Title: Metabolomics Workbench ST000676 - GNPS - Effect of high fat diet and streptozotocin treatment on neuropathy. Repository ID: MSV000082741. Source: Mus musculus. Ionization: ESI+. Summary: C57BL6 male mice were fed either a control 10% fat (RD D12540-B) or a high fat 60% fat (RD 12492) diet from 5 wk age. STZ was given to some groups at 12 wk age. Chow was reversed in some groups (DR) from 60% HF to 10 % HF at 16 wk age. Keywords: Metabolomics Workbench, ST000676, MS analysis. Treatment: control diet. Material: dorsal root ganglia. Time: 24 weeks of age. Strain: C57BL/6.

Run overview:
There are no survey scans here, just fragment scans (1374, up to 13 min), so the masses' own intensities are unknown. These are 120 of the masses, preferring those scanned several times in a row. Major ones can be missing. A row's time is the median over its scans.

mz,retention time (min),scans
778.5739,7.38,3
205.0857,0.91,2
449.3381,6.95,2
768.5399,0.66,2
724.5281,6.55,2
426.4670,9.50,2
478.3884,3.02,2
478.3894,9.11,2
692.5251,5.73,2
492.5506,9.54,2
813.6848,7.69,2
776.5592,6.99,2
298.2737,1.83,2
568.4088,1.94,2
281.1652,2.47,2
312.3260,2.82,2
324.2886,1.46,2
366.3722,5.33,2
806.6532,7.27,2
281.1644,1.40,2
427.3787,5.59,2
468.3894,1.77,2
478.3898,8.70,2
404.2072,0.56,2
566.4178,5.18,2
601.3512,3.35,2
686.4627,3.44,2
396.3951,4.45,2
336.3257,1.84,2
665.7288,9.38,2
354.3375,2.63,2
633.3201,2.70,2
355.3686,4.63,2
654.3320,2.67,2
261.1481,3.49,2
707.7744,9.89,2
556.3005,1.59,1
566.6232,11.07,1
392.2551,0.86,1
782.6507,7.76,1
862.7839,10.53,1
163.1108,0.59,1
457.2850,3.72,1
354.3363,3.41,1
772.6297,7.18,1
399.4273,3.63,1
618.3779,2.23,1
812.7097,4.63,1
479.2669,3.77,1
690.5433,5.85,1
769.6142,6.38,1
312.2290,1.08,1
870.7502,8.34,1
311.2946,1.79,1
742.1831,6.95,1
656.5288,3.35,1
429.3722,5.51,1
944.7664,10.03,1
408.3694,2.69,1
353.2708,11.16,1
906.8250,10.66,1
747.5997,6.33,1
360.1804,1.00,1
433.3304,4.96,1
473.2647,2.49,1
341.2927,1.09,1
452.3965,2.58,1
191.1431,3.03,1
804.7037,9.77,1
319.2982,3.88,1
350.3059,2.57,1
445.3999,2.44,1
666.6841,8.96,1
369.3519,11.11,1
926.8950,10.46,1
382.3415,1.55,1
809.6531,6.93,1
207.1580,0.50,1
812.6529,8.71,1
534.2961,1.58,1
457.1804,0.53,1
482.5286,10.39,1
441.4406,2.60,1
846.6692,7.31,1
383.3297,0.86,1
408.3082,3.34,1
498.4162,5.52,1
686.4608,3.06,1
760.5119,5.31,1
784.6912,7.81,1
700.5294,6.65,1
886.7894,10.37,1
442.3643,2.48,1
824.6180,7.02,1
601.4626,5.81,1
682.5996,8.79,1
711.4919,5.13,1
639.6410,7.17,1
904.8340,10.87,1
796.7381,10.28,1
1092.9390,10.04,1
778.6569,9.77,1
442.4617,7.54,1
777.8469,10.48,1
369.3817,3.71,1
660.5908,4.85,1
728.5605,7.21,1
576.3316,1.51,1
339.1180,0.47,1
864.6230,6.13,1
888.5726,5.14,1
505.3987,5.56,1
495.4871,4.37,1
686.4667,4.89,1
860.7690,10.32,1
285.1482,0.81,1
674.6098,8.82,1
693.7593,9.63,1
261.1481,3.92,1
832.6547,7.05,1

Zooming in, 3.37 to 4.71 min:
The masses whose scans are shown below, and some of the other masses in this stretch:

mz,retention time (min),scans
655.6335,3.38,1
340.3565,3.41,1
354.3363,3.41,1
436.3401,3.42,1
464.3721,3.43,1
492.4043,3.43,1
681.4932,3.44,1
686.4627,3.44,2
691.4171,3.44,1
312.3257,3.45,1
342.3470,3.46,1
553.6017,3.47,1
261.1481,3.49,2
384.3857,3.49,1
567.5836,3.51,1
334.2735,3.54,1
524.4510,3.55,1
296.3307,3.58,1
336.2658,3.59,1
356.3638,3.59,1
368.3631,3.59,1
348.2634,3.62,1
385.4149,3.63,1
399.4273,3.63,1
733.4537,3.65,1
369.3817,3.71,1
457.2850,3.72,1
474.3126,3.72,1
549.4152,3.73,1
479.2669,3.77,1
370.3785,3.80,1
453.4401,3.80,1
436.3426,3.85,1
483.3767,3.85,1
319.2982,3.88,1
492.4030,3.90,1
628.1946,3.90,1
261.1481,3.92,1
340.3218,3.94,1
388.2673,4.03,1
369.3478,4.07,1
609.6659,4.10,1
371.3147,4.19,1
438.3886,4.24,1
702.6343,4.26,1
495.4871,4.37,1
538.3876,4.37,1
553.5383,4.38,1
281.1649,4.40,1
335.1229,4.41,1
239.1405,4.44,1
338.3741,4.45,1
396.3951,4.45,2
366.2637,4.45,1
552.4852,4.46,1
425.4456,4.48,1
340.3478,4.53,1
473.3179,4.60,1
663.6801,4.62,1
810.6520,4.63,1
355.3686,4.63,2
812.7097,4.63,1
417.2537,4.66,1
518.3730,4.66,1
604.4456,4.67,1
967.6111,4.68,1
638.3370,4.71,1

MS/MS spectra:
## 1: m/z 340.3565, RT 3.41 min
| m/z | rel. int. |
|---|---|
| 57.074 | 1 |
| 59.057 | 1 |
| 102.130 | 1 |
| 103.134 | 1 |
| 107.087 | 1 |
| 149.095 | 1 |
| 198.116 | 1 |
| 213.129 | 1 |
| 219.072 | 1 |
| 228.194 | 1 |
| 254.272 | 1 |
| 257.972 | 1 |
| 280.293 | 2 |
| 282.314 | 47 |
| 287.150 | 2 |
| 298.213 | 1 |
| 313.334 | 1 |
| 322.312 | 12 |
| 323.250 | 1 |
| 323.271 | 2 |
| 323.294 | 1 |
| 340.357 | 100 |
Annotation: Ion formula probably C22H46NO+. A better scan would help confirm this.
Assigned peaks: m/z 282.314 C19H40N+ (C3H6O lost); m/z 340.357 precursor

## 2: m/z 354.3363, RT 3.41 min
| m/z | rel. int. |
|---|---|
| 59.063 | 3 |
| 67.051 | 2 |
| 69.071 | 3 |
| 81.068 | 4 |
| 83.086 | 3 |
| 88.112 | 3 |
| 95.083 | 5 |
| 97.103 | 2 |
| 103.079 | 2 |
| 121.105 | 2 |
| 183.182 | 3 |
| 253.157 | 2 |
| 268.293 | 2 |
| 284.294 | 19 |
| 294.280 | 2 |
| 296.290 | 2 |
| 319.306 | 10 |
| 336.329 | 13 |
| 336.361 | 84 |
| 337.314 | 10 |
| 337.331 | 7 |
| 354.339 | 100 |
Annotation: Ion formula probably C22H44NO2+. A better scan would help confirm this.

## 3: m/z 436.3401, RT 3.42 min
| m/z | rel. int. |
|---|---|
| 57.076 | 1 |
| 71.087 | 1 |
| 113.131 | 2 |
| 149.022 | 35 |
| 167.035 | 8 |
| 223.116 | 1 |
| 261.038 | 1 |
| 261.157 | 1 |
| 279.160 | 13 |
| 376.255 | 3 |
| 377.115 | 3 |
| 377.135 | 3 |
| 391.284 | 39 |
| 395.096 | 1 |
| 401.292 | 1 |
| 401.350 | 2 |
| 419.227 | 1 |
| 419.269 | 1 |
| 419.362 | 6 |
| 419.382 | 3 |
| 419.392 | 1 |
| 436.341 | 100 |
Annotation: C26H46NO4+; most likely C26H42O4 as [M+NH4]+. No structure assigned. Class: Benzene and substituted derivatives. A better scan would help confirm this.
Assigned peaks: m/z 149.022 C8H5O3+; m/z 167.035 C8H7O4+; m/z 279.160 C16H23O4+; m/z 391.284 C24H39O4+ (C2H7N lost); m/z 436.341 precursor

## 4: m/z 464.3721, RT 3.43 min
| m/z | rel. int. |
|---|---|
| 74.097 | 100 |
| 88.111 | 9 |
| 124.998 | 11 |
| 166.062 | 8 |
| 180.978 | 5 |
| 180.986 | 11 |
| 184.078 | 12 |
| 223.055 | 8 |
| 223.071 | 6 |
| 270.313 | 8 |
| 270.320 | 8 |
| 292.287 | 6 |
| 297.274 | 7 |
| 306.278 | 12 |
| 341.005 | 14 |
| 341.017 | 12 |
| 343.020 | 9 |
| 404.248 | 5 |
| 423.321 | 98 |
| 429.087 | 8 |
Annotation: Fragments with one fitting formula: 88.111 C5H14N+, 74.097 C4H12N+.

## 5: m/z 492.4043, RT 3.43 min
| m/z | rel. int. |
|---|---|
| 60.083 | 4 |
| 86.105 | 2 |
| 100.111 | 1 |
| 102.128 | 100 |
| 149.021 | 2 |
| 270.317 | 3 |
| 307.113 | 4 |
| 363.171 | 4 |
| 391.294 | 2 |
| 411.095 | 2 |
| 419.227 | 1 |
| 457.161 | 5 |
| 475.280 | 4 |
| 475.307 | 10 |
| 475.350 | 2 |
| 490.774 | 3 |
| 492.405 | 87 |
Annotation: Ion formula probably C30H54NO4+. A better scan would help confirm this.

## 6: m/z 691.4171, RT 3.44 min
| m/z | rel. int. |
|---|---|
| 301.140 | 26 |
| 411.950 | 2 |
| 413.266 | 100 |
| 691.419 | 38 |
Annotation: Ion formula C40H60NaO8+; adduct and structure open. A better scan would help confirm this.
Assigned peaks: m/z 301.140 C16H22NaO4+; m/z 691.419 precursor

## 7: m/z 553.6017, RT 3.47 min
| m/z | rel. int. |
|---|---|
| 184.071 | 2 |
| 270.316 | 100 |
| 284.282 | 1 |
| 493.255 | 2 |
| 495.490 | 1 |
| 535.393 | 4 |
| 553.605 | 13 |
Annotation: Ranked ion formulas (unconfirmed): C36H77N2O+ 0.14.

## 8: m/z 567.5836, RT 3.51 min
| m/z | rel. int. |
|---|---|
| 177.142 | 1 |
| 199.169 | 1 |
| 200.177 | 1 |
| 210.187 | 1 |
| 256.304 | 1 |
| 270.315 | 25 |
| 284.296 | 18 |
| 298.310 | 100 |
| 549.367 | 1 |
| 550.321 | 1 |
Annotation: Ion formula probably C36H75N2O2+.
Assigned peaks: m/z 270.315 C18H40N+; m/z 284.296 C18H38NO+; m/z 298.310 C19H40NO+

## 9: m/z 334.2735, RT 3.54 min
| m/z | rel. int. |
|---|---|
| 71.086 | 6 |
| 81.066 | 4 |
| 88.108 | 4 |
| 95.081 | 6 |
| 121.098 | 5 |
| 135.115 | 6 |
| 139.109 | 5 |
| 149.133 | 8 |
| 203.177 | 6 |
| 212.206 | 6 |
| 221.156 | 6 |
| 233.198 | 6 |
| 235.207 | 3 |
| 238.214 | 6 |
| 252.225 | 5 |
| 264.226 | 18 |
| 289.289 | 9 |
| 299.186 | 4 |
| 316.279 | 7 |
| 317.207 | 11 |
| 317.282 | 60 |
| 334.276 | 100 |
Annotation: Ion formula probably C21H36NO2+.

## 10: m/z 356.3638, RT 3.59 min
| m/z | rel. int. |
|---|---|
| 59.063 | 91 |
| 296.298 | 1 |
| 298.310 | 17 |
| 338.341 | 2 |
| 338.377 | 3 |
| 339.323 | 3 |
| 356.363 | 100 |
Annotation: Ion formula probably C21H46N3O+. Another ion of the same compound would help confirm this.

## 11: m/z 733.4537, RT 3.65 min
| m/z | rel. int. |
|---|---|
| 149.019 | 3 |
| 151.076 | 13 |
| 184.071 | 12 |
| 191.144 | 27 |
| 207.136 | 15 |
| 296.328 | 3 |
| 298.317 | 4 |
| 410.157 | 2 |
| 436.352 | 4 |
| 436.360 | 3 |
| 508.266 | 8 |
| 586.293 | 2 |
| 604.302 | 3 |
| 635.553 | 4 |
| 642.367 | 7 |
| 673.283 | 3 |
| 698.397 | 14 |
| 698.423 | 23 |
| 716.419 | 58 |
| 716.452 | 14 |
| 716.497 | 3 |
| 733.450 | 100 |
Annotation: Ion formula probably C42H61N4O7+.
Assigned peaks: m/z 149.019 C3H5N2O5+; m/z 151.076 C9H11O2+; m/z 184.071 C7H10N3O3+; m/z 191.144 C13H19O+; m/z 207.136 C11H17N3O+•; m/z 410.157 C23H24NO6+; m/z 436.352 C25H46N3O3+; m/z 508.266 C30H38NO6+; m/z 604.302 C34H42N3O7+; m/z 642.367 C39H50N2O6+•; m/z 716.452 C42H60N4O6+•; m/z 733.450 precursor

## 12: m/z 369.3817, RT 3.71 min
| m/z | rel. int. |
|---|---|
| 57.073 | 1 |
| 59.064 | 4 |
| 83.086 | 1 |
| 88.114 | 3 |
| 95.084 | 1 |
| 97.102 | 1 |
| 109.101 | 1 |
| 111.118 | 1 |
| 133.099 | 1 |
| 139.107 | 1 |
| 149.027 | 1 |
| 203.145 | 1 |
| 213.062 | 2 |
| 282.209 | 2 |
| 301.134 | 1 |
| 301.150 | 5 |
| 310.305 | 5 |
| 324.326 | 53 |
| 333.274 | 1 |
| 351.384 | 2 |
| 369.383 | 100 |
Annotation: Mass differences fit C2H7N to 324.326. Ranked ion formulas (unconfirmed): C23H49N2O+ 0.09.

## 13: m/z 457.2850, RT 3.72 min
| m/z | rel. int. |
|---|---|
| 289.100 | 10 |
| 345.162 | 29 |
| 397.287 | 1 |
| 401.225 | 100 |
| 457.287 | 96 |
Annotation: C28H42O3P+; most likely C28H41O3P as [M+H]+. No structure assigned.
Assigned peaks: m/z 289.100 C16H18O3P+; m/z 345.162 C20H26O3P+; m/z 401.225 C24H34O3P+ (C4H8 lost); m/z 457.287 precursor
Possible structures for C28H41O3P [M+H]+ (probability): CC(C)(C)c1cc(C(C)(C)C)c2op(O)oc3c(C(C)(C)C)cc(C(C)(C)C)cc3c2c1 (27%); other (73%)

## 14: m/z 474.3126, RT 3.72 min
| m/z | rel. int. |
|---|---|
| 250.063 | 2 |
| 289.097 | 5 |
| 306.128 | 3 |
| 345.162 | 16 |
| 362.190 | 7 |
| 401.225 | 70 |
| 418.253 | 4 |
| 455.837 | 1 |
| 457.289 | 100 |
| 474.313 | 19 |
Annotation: Appears at about the same time as scan 13, and the two masses fit one molecule, C28H41O3P, as [M+H]+ there and [M+NH4]+ here. So this ion is probably C28H45NO3P+.
Assigned peaks: m/z 289.097 C16H18O3P+; m/z 345.162 C20H26O3P+; m/z 362.190 C20H29NO3P+; m/z 401.225 C24H34O3P+ (C4H11N lost); m/z 457.289 C28H42O3P+ (NH3 lost); m/z 474.313 precursor

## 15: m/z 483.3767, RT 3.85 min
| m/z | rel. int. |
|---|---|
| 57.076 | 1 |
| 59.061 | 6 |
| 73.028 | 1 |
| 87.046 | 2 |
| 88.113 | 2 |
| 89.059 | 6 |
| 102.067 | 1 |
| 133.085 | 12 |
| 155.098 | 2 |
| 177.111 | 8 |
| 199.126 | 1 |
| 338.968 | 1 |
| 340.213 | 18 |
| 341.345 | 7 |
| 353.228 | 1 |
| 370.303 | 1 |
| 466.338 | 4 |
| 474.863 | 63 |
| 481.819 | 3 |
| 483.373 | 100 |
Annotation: Fragments with one fitting formula: 89.059 C4H9O2+, 59.061 C2H7N2+.

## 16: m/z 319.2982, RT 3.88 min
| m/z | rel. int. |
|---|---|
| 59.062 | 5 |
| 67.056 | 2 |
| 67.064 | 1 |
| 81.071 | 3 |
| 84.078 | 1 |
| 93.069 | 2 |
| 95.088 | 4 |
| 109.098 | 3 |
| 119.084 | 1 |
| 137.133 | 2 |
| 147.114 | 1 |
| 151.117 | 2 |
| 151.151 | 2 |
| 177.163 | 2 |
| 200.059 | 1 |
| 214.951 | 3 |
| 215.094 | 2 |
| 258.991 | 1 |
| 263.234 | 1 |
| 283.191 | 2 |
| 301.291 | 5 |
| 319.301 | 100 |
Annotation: Ion formula probably C22H39O+.

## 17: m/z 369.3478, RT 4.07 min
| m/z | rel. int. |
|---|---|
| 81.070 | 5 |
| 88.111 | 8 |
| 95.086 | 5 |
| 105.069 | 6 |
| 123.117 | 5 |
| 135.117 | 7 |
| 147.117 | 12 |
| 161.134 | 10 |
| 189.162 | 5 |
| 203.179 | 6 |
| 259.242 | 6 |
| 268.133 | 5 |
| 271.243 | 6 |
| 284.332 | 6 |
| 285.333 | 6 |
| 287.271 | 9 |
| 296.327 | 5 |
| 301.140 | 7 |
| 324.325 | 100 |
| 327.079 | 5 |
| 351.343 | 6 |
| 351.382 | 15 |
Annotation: Ion formula probably C22H45N2O2+.
Assigned peaks: m/z 81.070 C6H9+; m/z 88.111 C5H14N+; m/z 95.086 C7H11+; m/z 105.069 C8H9+; m/z 123.117 C9H15+; m/z 135.117 C10H15+; m/z 147.117 C11H15+; m/z 259.242 C19H31+; m/z 284.332 C19H42N+ (C3H3NO2 lost); m/z 287.271 C16H35N2O2+ (C6H10 lost); m/z 324.325 C21H42NO+ (CH3NO lost)

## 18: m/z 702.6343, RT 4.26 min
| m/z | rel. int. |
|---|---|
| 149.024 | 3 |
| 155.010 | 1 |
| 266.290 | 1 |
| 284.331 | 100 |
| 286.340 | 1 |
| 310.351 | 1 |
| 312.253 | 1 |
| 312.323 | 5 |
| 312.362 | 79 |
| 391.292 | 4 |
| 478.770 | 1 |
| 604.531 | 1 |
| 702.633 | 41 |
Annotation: Ranked ion formulas (unconfirmed): C45H84NO4+ 0.25.

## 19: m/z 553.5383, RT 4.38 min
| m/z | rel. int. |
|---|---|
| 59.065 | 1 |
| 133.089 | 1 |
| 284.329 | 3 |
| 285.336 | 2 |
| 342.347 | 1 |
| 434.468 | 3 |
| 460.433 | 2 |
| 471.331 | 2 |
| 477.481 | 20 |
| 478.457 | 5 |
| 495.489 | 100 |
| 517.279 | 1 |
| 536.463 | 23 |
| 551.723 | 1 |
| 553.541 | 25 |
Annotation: Ranked ion formulas (unconfirmed): C39H69O+ 0.20.

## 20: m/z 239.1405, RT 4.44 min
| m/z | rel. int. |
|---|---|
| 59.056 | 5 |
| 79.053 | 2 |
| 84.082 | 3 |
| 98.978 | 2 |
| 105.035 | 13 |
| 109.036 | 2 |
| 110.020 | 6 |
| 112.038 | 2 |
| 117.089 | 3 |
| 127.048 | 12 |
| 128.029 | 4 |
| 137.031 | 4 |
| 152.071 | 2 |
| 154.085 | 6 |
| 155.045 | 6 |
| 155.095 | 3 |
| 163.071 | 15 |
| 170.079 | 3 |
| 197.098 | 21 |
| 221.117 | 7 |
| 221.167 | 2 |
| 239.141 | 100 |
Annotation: Fragments with one fitting formula: 155.045 C6H7N2O3+, 152.071 C8H10NO2+.

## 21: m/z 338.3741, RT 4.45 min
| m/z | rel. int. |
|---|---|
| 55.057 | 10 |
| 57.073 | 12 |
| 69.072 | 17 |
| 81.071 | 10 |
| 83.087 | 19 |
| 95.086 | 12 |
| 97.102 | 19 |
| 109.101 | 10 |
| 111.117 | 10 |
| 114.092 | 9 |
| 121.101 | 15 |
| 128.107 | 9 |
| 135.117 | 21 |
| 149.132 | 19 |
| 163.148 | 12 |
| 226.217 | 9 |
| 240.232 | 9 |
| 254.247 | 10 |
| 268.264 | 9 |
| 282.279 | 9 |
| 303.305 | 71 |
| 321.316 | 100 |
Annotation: Fragments with one fitting formula: 135.117 C10H15+, 121.101 C9H13+, 111.117 C8H15+, 109.101 C8H13+, 97.102 C7H13+, 95.086 C7H11+, 83.087 C6H11+.

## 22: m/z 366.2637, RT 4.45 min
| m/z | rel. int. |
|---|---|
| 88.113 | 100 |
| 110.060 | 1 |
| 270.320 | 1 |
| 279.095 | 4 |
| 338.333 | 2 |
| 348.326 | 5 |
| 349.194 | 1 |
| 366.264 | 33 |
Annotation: Ion formula probably C21H36NO4+.
Assigned peaks: m/z 88.113 C5H14N+; m/z 366.264 precursor

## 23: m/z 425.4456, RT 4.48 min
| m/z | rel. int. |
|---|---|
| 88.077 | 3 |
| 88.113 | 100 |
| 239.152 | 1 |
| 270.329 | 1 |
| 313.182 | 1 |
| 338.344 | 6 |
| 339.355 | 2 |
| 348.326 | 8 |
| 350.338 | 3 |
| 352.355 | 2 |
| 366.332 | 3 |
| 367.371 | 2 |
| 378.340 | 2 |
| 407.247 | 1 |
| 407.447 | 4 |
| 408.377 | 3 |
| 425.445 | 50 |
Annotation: Ion formula probably C27H57N2O+. A better scan would help confirm this.
Assigned peaks: m/z 88.113 C5H14N+; m/z 338.344 C22H44NO+ (C5H13N lost); m/z 425.445 precursor

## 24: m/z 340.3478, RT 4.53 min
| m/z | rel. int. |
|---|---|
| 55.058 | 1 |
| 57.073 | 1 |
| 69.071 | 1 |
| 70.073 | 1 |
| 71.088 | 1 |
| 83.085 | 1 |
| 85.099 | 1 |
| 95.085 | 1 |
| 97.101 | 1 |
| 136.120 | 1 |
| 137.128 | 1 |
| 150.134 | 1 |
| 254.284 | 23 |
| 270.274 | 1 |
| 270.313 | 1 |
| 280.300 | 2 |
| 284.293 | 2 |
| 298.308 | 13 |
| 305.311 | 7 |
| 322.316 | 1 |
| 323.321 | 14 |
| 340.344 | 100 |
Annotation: Mass differences fit NH3 to 323.321, H2O + NH3 to 305.311. Fragments with one fitting formula: 97.101 C7H13+, 83.085 C6H11+.

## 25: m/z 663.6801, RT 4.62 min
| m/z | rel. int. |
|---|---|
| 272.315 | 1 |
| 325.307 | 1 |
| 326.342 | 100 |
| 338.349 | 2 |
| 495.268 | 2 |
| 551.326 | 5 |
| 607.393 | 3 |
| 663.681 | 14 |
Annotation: Ranked ion formulas (unconfirmed): C43H87N2O2+ 0.08.

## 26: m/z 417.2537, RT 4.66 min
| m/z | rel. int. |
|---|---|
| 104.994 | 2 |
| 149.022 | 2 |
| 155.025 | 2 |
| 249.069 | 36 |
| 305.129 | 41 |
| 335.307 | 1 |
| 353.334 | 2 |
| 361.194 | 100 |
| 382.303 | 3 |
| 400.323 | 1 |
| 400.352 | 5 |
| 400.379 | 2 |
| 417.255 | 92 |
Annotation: C25H38O3P+; most likely C25H37O3P as [M+H]+. No structure assigned. Class: Benzene and substituted derivatives.
Assigned peaks: m/z 249.069 C13H14O3P+; m/z 305.129 C17H22O3P+; m/z 361.194 C21H30O3P+ (C4H8 lost); m/z 417.255 precursor
Possible structures for C25H37O3P [M+H]+ (probability): CC(C)(C)c1ccc(OP(C)(=O)Oc2ccc(C(C)(C)C)cc2C(C)(C)C)cc1 (in silico) (8%); Cc1ccc(OP(O)Oc2ccc(C(C)(C)C)cc2C(C)(C)C)c(C(C)(C)C)c1 (5%); Cc1cc(C(C)(C)C)ccc1OP(O)Oc1ccc(C(C)(C)C)cc1C(C)(C)C (4%); other (83%)

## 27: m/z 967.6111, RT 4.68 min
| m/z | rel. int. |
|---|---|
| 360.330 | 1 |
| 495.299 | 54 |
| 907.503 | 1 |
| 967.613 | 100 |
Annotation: Ion formula probably C58H90NaO6P2+. Class: Benzene and substituted derivatives. Another ion of the same compound would help confirm this.

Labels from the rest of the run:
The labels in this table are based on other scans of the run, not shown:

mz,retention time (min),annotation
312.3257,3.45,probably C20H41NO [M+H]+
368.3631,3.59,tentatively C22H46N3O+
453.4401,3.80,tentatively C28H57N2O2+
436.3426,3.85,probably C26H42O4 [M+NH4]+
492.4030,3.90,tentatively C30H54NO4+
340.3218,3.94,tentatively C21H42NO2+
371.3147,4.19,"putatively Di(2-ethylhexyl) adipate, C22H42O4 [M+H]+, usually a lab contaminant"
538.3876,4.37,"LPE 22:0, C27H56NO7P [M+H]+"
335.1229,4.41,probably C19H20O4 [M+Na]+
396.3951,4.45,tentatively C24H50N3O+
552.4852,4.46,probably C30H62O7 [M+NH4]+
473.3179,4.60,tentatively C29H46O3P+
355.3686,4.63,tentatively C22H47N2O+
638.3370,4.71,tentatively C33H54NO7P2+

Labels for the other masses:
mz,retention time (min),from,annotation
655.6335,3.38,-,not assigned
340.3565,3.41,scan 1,tentatively C22H46NO+
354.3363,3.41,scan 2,tentatively C22H44NO2+
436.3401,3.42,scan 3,probably C26H42O4 [M+NH4]+
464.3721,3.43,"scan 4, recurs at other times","not assigned (perhaps background, or a peak's tail)"
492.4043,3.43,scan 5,tentatively C30H54NO4+
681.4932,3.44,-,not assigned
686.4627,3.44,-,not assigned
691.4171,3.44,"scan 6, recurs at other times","probably C40H60NaO8+ (perhaps background, or a peak's tail)"
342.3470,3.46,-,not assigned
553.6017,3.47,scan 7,not assigned
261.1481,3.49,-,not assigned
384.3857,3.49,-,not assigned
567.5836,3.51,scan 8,tentatively C36H75N2O2+
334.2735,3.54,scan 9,tentatively C21H36NO2+
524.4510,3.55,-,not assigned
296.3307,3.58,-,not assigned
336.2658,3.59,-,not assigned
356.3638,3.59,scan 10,tentatively C21H46N3O+
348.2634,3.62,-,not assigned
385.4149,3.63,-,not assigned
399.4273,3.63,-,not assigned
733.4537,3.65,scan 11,tentatively C42H61N4O7+
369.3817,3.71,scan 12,not assigned
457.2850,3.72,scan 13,probably C28H41O3P [M+H]+
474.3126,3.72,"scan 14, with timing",probably [M+NH4]+ of the molecule that gives 457.2850 (C28H41O3P)
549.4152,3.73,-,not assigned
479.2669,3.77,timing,probably [M+Na]+ of the molecule that gives 457.2850 (C28H41O3P)
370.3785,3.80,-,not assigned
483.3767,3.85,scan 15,not assigned
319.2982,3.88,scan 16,tentatively C22H39O+
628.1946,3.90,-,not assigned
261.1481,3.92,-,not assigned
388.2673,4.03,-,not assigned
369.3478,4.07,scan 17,tentatively C22H45N2O2+
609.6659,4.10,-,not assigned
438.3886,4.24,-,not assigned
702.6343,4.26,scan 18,not assigned
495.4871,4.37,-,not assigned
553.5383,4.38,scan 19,not assigned
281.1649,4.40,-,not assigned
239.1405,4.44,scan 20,not assigned
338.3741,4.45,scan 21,not assigned
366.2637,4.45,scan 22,tentatively C21H36NO4+
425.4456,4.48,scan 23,tentatively C27H57N2O+
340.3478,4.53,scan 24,not assigned
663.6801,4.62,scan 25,not assigned
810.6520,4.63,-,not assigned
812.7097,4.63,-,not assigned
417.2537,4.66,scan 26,probably C25H37O3P [M+H]+
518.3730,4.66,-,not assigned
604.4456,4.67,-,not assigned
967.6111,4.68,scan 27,tentatively C58H90NaO6P2+

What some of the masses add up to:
- At 3.72 min, 3 masses probably come from one molecule, C28H41O3P: 457.2850 [M+H]+, 479.2669 [M+Na]+ and 474.3126 [M+NH4]+.